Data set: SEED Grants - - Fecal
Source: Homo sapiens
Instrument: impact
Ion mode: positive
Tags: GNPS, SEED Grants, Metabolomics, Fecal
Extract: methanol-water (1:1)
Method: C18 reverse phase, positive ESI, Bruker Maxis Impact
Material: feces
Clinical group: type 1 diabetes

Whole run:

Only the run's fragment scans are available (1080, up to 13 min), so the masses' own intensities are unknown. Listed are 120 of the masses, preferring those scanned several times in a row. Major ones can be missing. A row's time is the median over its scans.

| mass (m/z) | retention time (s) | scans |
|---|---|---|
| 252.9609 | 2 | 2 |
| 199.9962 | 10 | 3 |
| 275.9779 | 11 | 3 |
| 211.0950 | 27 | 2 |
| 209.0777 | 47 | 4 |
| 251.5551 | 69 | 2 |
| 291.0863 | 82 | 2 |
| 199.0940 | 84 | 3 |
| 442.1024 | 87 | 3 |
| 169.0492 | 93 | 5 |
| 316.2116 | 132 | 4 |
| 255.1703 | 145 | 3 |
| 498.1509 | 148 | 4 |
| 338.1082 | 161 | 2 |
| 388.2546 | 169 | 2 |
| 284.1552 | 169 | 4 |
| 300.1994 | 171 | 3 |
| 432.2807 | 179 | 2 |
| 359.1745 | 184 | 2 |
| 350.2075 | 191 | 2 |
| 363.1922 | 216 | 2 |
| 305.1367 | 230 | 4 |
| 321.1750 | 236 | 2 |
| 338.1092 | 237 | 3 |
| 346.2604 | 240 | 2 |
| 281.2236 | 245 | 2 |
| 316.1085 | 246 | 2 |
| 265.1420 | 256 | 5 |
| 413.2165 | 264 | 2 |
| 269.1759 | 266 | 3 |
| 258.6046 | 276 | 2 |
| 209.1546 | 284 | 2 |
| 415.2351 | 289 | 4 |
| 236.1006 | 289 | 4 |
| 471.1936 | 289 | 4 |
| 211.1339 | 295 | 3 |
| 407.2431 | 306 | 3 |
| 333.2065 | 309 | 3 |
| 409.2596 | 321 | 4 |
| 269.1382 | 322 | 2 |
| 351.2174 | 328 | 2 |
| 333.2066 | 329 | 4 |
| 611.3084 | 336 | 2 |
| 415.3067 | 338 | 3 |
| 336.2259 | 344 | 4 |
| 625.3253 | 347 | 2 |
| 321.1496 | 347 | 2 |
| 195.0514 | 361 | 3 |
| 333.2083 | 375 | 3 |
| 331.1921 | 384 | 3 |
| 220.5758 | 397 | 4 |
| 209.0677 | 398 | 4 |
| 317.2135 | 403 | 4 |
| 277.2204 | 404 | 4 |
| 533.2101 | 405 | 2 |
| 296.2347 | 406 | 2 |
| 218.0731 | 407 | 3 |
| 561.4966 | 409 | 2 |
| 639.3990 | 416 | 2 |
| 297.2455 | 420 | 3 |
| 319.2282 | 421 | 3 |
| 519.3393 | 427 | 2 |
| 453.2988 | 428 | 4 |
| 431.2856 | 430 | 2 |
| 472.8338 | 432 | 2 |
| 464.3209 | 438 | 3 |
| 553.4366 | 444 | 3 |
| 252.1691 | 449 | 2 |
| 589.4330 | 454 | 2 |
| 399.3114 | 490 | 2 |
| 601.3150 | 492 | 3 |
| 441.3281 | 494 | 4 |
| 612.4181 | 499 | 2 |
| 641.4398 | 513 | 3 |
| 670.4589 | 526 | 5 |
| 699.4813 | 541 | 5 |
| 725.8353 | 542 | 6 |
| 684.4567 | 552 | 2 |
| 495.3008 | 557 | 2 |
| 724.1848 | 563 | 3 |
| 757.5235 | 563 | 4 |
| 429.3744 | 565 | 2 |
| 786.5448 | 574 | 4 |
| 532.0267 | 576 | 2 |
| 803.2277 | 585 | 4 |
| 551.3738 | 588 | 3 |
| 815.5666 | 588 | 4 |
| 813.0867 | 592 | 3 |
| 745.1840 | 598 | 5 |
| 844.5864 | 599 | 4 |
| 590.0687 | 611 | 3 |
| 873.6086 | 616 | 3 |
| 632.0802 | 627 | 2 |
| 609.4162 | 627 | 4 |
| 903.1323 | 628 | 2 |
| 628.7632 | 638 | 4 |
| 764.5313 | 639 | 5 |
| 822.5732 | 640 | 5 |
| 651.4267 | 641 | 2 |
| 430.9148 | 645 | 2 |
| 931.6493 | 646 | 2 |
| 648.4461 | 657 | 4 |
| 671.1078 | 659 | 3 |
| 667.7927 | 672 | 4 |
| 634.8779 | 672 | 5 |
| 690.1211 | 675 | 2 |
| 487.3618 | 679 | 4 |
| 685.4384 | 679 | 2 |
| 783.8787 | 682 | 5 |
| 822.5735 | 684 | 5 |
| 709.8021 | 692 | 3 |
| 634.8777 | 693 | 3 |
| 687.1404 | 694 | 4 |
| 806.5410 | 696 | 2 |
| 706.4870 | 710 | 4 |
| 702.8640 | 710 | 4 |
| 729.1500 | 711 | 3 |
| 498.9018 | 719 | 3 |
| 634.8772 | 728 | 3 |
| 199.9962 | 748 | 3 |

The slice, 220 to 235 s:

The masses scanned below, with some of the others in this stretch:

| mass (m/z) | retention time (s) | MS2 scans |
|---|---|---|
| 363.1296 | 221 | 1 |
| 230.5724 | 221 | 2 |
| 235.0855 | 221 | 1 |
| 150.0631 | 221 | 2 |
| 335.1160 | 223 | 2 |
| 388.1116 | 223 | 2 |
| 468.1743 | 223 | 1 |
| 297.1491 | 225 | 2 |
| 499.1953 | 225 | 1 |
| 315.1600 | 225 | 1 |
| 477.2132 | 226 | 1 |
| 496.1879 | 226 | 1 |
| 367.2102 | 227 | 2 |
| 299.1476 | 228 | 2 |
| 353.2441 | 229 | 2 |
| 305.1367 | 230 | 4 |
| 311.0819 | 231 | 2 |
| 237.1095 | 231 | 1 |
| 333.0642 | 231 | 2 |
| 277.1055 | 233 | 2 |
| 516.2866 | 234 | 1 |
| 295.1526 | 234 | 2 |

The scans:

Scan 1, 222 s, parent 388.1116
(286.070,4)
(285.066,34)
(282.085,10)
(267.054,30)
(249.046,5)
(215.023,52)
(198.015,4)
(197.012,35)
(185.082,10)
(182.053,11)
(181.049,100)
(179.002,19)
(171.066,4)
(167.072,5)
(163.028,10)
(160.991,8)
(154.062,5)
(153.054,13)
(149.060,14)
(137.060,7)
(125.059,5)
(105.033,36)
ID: Formula candidates: C19H16F2N3O4+, score 0.09.

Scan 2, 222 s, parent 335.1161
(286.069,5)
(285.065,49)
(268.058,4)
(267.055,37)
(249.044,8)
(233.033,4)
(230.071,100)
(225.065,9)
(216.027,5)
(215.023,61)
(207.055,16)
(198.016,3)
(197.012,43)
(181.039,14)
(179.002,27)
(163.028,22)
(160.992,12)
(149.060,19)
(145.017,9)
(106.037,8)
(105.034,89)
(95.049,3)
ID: Likely metal adduct ion.

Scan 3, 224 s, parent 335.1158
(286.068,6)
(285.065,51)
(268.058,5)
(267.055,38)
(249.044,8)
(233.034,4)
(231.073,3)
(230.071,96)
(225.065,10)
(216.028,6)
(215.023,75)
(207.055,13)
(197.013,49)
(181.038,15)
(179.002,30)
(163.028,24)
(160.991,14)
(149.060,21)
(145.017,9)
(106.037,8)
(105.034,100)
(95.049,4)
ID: Likely metal adduct ion.

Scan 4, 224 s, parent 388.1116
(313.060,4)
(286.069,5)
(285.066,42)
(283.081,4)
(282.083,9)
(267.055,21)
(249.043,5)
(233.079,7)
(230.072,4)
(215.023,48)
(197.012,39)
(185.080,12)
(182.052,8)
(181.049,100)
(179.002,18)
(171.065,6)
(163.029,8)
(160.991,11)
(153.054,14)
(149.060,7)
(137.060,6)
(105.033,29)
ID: Formula candidates: C19H16F2N3O4+, score 0.08.

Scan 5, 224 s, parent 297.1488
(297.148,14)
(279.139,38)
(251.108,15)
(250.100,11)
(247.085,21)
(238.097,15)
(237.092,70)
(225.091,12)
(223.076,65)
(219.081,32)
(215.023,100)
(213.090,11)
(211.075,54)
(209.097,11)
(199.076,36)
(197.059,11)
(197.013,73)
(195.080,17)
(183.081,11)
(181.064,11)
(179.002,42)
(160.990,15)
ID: Likely formula C19H20O3 ([M+H]+, ion C19H21O3+).
Possible structures (probability): acerogenin E, O=C1CCCCc2ccc(O)c(c2)-c2cc(ccc2O)CC1 as [M+H]+, p=0.09 | Oc1ccc2cc1-c1cc(ccc1O)CCC(O)CC(O)CC2 as [M+H-H2O]+, p=0.04 | not listed, p=0.87
Peak assignments: 297.148 C19H21O3+ (precursor) | 279.139 C19H19O2+ | 251.108 C17H15O2+ | 237.092 C16H13O2+ | 225.091 C15H13O2+ | 223.076 C15H11O2+ | 219.081 C16H11O+ | 213.090 C14H13O2+ | 211.075 C14H11O2+ | 209.097 C15H13O+ | 199.076 C13H11O2+ | 197.059 C13H9O2+ | 195.080 C14H11O+ | 183.081 C13H11O+ | 181.064 C13H9O+

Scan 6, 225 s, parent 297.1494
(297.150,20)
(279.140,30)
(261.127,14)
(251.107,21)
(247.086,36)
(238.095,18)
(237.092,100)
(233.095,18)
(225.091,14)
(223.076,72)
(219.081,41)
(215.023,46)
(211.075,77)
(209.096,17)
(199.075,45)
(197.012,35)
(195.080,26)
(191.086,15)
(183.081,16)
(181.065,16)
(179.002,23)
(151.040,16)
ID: Likely formula C19H20O3 ([M+H]+, ion C19H21O3+).
Peak assignments: 297.150 C19H21O3+ (precursor) | 279.140 C19H19O2+ | 261.127 C19H17O+ | 251.107 C17H15O2+ | 237.092 C16H13O2+ | 233.095 C17H13O+ | 225.091 C15H13O2+ | 223.076 C15H11O2+ | 219.081 C16H11O+ | 211.075 C14H11O2+ | 209.096 C15H13O+ | 199.075 C13H11O2+ | 195.080 C14H11O+ | 191.086 C15H11+ | 183.081 C13H11O+ | 181.065 C13H9O+ | 151.040 C8H7O3+

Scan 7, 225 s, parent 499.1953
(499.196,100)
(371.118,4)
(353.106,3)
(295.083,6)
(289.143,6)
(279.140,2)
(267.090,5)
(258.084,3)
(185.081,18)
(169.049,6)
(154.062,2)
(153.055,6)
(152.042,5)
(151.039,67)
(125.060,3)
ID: Likely formula C25H32O9 ([M+Na]+, ion C25H32NaO9+). This ion alone may not settle the call.
Peak assignments: 371.118 C20H19O7+ | 295.083 C14H15O7+ | 267.090 C13H15O6+ | 153.055 C8H9O3+ | 151.039 C8H7O3+

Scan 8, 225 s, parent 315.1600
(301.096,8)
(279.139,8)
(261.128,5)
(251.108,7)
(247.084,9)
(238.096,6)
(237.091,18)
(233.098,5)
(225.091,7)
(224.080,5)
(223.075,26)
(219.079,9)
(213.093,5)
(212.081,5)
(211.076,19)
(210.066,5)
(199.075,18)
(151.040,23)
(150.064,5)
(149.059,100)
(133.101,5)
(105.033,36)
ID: Likely formula C19H22O4 ([M+H]+, ion C19H23O4+). This scan alone may not settle the call.
Possible structures for C19H22O4 [M+H]+ (probability): Oc1ccc2cc1-c1cc(ccc1O)CCC(O)CC(O)CC2, p=0.28 | not listed, p=0.72
Peak assignments: 279.139 C19H19O2+ | 261.128 C19H17O+ | 251.108 C17H15O2+ | 237.091 C16H13O2+ | 233.098 C17H13O+ | 225.091 C15H13O2+ | 219.079 C16H11O+ | 213.093 C14H13O2+ | 211.076 C14H11O2+ | 199.075 C13H11O2+ | 151.040 C8H7O3+ | 149.059 C9H9O2+ | 133.101 C10H13+ | 105.033 C7H5O+

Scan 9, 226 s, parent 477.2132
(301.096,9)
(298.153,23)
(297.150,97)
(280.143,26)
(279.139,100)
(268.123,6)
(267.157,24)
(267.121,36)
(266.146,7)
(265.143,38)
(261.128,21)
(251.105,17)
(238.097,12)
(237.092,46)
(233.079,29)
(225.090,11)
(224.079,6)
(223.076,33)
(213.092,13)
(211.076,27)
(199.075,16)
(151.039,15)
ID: Appears at about the same time as scan 7, and together they fit one molecule, C25H32O9, as [M+Na]+ there and [M+H]+ here. The ion is then C25H33O9+.
Peak assignments: 301.096 C13H17O8+ | 297.150 C19H21O3+ | 279.139 C19H19O2+ | 267.157 C15H23O4+ | 267.121 C14H19O5+ | 265.143 C15H21O4+ | 261.128 C19H17O+ | 251.105 C17H15O2+ | 237.092 C16H13O2+ | 233.079 C13H13O4+ | 225.090 C15H13O2+ | 223.076 C15H11O2+ | 213.092 C14H13O2+ | 211.076 C14H11O2+ | 199.075 C13H11O2+ | 151.039 C8H7O3+

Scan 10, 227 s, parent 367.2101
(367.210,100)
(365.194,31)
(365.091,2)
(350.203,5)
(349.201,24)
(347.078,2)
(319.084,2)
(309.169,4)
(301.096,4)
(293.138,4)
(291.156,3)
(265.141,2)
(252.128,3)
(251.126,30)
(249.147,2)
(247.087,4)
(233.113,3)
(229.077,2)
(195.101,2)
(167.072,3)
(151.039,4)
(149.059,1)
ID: Tentative composition C18H32NaO6+. This scan alone may not settle the call.
Peak assignments: 367.210 C18H32NaO6+ (precursor) | 349.201 C18H30NaO5+ | 293.138 C14H22NaO5+ | 291.156 C15H24NaO4+ | 251.126 C12H20NaO4+ | 233.113 C12H18NaO3+ | 167.072 C9H11O3+ | 151.039 C8H7O3+

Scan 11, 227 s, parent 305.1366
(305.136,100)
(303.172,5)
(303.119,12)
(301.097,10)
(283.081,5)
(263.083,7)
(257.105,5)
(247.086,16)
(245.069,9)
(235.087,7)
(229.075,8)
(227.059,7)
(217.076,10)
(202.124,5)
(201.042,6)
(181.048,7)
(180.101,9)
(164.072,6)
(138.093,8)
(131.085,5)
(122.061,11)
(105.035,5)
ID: Tentative composition C15H22NaO5+. This scan alone may not settle the call.

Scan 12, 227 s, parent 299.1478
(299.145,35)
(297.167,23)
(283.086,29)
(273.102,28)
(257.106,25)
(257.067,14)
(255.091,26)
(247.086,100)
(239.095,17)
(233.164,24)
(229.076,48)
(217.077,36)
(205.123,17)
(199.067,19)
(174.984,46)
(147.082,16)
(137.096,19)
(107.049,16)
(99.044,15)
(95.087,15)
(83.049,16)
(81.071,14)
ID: Losses from the precursor: C6H10O5 to 137.096. Low-mass fragments fit 95.087 C7H11+, 81.071 C6H9+.

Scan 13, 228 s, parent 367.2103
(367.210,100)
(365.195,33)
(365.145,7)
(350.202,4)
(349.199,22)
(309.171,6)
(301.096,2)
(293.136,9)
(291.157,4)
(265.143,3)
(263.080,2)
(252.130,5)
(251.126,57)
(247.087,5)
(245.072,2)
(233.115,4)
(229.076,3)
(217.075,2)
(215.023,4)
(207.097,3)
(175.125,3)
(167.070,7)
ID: Tentative composition C20H31O6+.
Peak assignments: 367.210 C20H31O6+ (precursor) | 349.199 C20H29O5+ | 309.171 C17H25O5+ | 293.136 C16H21O5+ | 291.157 C17H23O4+ | 265.143 C15H21O4+ | 251.126 C14H19O4+ | 167.070 C9H11O3+

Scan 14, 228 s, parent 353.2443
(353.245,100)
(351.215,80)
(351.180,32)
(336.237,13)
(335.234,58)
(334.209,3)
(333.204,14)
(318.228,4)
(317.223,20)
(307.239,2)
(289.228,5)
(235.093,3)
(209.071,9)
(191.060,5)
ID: Likely formula C19H32N2O4 ([M+H]+, ion C19H33N2O4+).

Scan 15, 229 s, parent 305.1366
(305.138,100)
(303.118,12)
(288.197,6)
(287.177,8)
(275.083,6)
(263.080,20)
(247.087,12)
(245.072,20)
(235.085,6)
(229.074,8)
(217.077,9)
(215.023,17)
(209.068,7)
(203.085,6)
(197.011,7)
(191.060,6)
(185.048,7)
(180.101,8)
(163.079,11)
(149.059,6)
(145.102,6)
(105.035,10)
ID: Tentative composition C15H22NaO5+. This scan alone may not settle the call.

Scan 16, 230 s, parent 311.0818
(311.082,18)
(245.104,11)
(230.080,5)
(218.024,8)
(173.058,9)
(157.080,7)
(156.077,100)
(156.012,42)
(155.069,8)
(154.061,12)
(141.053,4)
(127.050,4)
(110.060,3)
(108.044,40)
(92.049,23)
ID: [M+H]+ of C12H14N4O4S, probably Sulfadimethoxine, COc1cc(NS(=O)(=O)c2ccc(N)cc2)nc(OC)n1. Likely class: Benzene and substituted derivatives.
Possible structures for C12H14N4O4S [M+H]+ (probability): Sulfadimethoxine, COc1cc(NS(=O)(=O)c2ccc(N)cc2)nc(OC)n1, p=0.79 | sulphamoprine, COc1cc(OC)nc(NS(=O)(=O)c2ccc(N)cc2)n1, p=0.09 | Sulfadoxine, COc1ncnc(NS(=O)(=O)c2ccc(N)cc2)c1OC, p=0.05 | not listed, p=0.07
Peak assignments: 311.082 C12H15N4O4S+ (precursor) | 245.104 C12H13N4O2+ | 218.024 C6H8N3O4S+ (piece *S(=O)(=O)Nc1cc(OC)nc(OC)n1) | 156.077 C6H10N3O2+ (piece *Nc1cc(OC)nc(OC)n1) | 156.012 C6H6NO2S+ (piece *S(=O)(=O)c1ccc(N)cc1) | 154.061 C6H8N3O2+ (piece *Nc1cc(OC)nc(OC)n1) | 127.050 C5H7N2O2+ | 108.044 C6H6NO+ | 92.049 C6H6N+ (piece *c1ccc(N)cc1)

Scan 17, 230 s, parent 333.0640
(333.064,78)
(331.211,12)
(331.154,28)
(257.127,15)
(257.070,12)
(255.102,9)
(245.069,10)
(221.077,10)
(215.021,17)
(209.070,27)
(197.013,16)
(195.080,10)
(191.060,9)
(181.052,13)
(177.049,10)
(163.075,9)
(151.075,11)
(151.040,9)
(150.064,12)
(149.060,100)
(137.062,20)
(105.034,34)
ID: Comes out with scan 16, and together they fit one molecule, C12H14N4O4S, as [M+H]+ there and [M+Na]+ here. From this scan alone: Likely inorganic or metal-containing ion. This scan alone may not settle the call.

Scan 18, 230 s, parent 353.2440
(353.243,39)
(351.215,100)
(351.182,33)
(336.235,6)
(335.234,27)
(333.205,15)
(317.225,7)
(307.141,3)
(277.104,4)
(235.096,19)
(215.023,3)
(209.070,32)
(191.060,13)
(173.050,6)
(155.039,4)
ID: Likely calcium adduct ion: CaC16H38N2O2Na+.

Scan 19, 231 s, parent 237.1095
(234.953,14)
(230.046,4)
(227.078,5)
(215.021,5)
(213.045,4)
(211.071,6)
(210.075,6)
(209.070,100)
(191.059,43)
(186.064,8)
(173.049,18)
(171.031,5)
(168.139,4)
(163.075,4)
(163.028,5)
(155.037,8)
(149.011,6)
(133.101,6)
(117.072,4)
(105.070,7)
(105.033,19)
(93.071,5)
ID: Tentative composition C11H18NaO4+. This ion alone may not settle the call. Some main peaks are unassigned, so the spectrum may be mixed.

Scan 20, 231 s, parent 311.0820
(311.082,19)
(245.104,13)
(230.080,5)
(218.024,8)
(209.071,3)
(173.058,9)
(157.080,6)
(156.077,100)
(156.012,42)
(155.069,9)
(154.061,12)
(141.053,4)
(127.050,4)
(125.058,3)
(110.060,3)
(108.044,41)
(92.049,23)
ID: [M+H]+ of C12H14N4O4S, probably Sulfadimethoxine, COc1cc(NS(=O)(=O)c2ccc(N)cc2)nc(OC)n1. Likely class: Benzene and substituted derivatives.
Possible structures for C12H14N4O4S [M+H]+ (probability): Sulfadimethoxine, COc1cc(NS(=O)(=O)c2ccc(N)cc2)nc(OC)n1, p=0.79 | sulphamoprine, COc1cc(OC)nc(NS(=O)(=O)c2ccc(N)cc2)n1, p=0.09 | Sulfadoxine, COc1ncnc(NS(=O)(=O)c2ccc(N)cc2)c1OC, p=0.05 | not listed, p=0.07
Peak assignments: 311.082 C12H15N4O4S+ (precursor) | 245.104 C12H13N4O2+ | 218.024 C6H8N3O4S+ (piece *S(=O)(=O)Nc1cc(OC)nc(OC)n1) | 156.077 C6H10N3O2+ (piece *Nc1cc(OC)nc(OC)n1) | 156.012 C6H6NO2S+ (piece *S(=O)(=O)c1ccc(N)cc1) | 154.061 C6H8N3O2+ (piece *Nc1cc(OC)nc(OC)n1) | 108.044 C6H6NO+ | 92.049 C6H6N+ (piece *c1ccc(N)cc1)

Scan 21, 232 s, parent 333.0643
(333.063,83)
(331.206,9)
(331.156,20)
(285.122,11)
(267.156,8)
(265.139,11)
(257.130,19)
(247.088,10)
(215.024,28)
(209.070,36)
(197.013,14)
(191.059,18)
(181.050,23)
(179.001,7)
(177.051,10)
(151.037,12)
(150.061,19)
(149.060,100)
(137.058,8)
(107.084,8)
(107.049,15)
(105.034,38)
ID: Comes out with scan 16, and together they fit one molecule, C12H14N4O4S, as [M+H]+ there and [M+Na]+ here. Going by this scan only: Likely inorganic or metal-containing ion. This scan alone may not settle the call.

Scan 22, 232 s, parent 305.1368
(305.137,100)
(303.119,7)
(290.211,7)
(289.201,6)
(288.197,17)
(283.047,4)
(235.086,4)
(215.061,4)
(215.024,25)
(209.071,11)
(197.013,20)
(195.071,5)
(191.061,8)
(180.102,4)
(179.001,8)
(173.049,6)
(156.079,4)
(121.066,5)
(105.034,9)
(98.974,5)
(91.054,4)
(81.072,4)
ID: Tentative composition C15H22NaO5+. This scan alone may not settle the call.

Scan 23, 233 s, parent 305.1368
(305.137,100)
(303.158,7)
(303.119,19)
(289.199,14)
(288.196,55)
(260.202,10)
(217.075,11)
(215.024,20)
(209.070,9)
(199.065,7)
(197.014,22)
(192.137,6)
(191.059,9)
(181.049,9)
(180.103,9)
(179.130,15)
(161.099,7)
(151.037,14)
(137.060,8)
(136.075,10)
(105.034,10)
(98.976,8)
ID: Tentative composition C15H22NaO5+. This scan alone may not settle the call.

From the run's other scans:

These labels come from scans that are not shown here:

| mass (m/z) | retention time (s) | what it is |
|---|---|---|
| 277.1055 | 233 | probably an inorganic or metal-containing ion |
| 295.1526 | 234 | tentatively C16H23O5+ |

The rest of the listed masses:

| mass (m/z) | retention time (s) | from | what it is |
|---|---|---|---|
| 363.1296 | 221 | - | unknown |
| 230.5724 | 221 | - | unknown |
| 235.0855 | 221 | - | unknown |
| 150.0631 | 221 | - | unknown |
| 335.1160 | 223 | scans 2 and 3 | probably a metal adduct ion |
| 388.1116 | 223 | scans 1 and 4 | unknown |
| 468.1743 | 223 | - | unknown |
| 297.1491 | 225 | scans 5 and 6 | probably C19H20O3 [M+H]+ |
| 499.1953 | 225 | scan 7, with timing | probably [M+Na]+ of the molecule that gives 477.2132 (C25H32O9) |
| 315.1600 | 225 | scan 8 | probably C19H22O4 [M+H]+ |
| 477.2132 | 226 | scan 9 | probably C25H32O9 [M+H]+ |
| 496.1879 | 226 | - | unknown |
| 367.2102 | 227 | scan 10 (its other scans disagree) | tentatively C18H32NaO6+ |
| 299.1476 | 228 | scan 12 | unknown |
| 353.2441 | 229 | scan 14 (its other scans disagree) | probably C19H32N2O4 [M+H]+ |
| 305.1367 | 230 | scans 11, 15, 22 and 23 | tentatively C15H22NaO5+ |
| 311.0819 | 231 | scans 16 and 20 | likely Sulfadimethoxine, C12H14N4O4S [M+H]+, often an added standard |
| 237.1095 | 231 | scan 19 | tentatively C11H18NaO4+ (the spectrum may be mixed) |
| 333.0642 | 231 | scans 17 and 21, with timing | probably [M+Na]+ of the molecule that gives 311.0819 (likely Sulfadimethoxine), often an added standard |
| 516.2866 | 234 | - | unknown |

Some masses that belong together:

- At 226 s, 2 masses probably come from one molecule, C25H32O9: 477.2132 [M+H]+ and 499.1953 [M+Na]+.
- At 231 s, 2 masses probably come from one molecule, likely Sulfadimethoxine (C12H14N4O4S), often an added standard: 311.0819 [M+H]+ and 333.0642 [M+Na]+.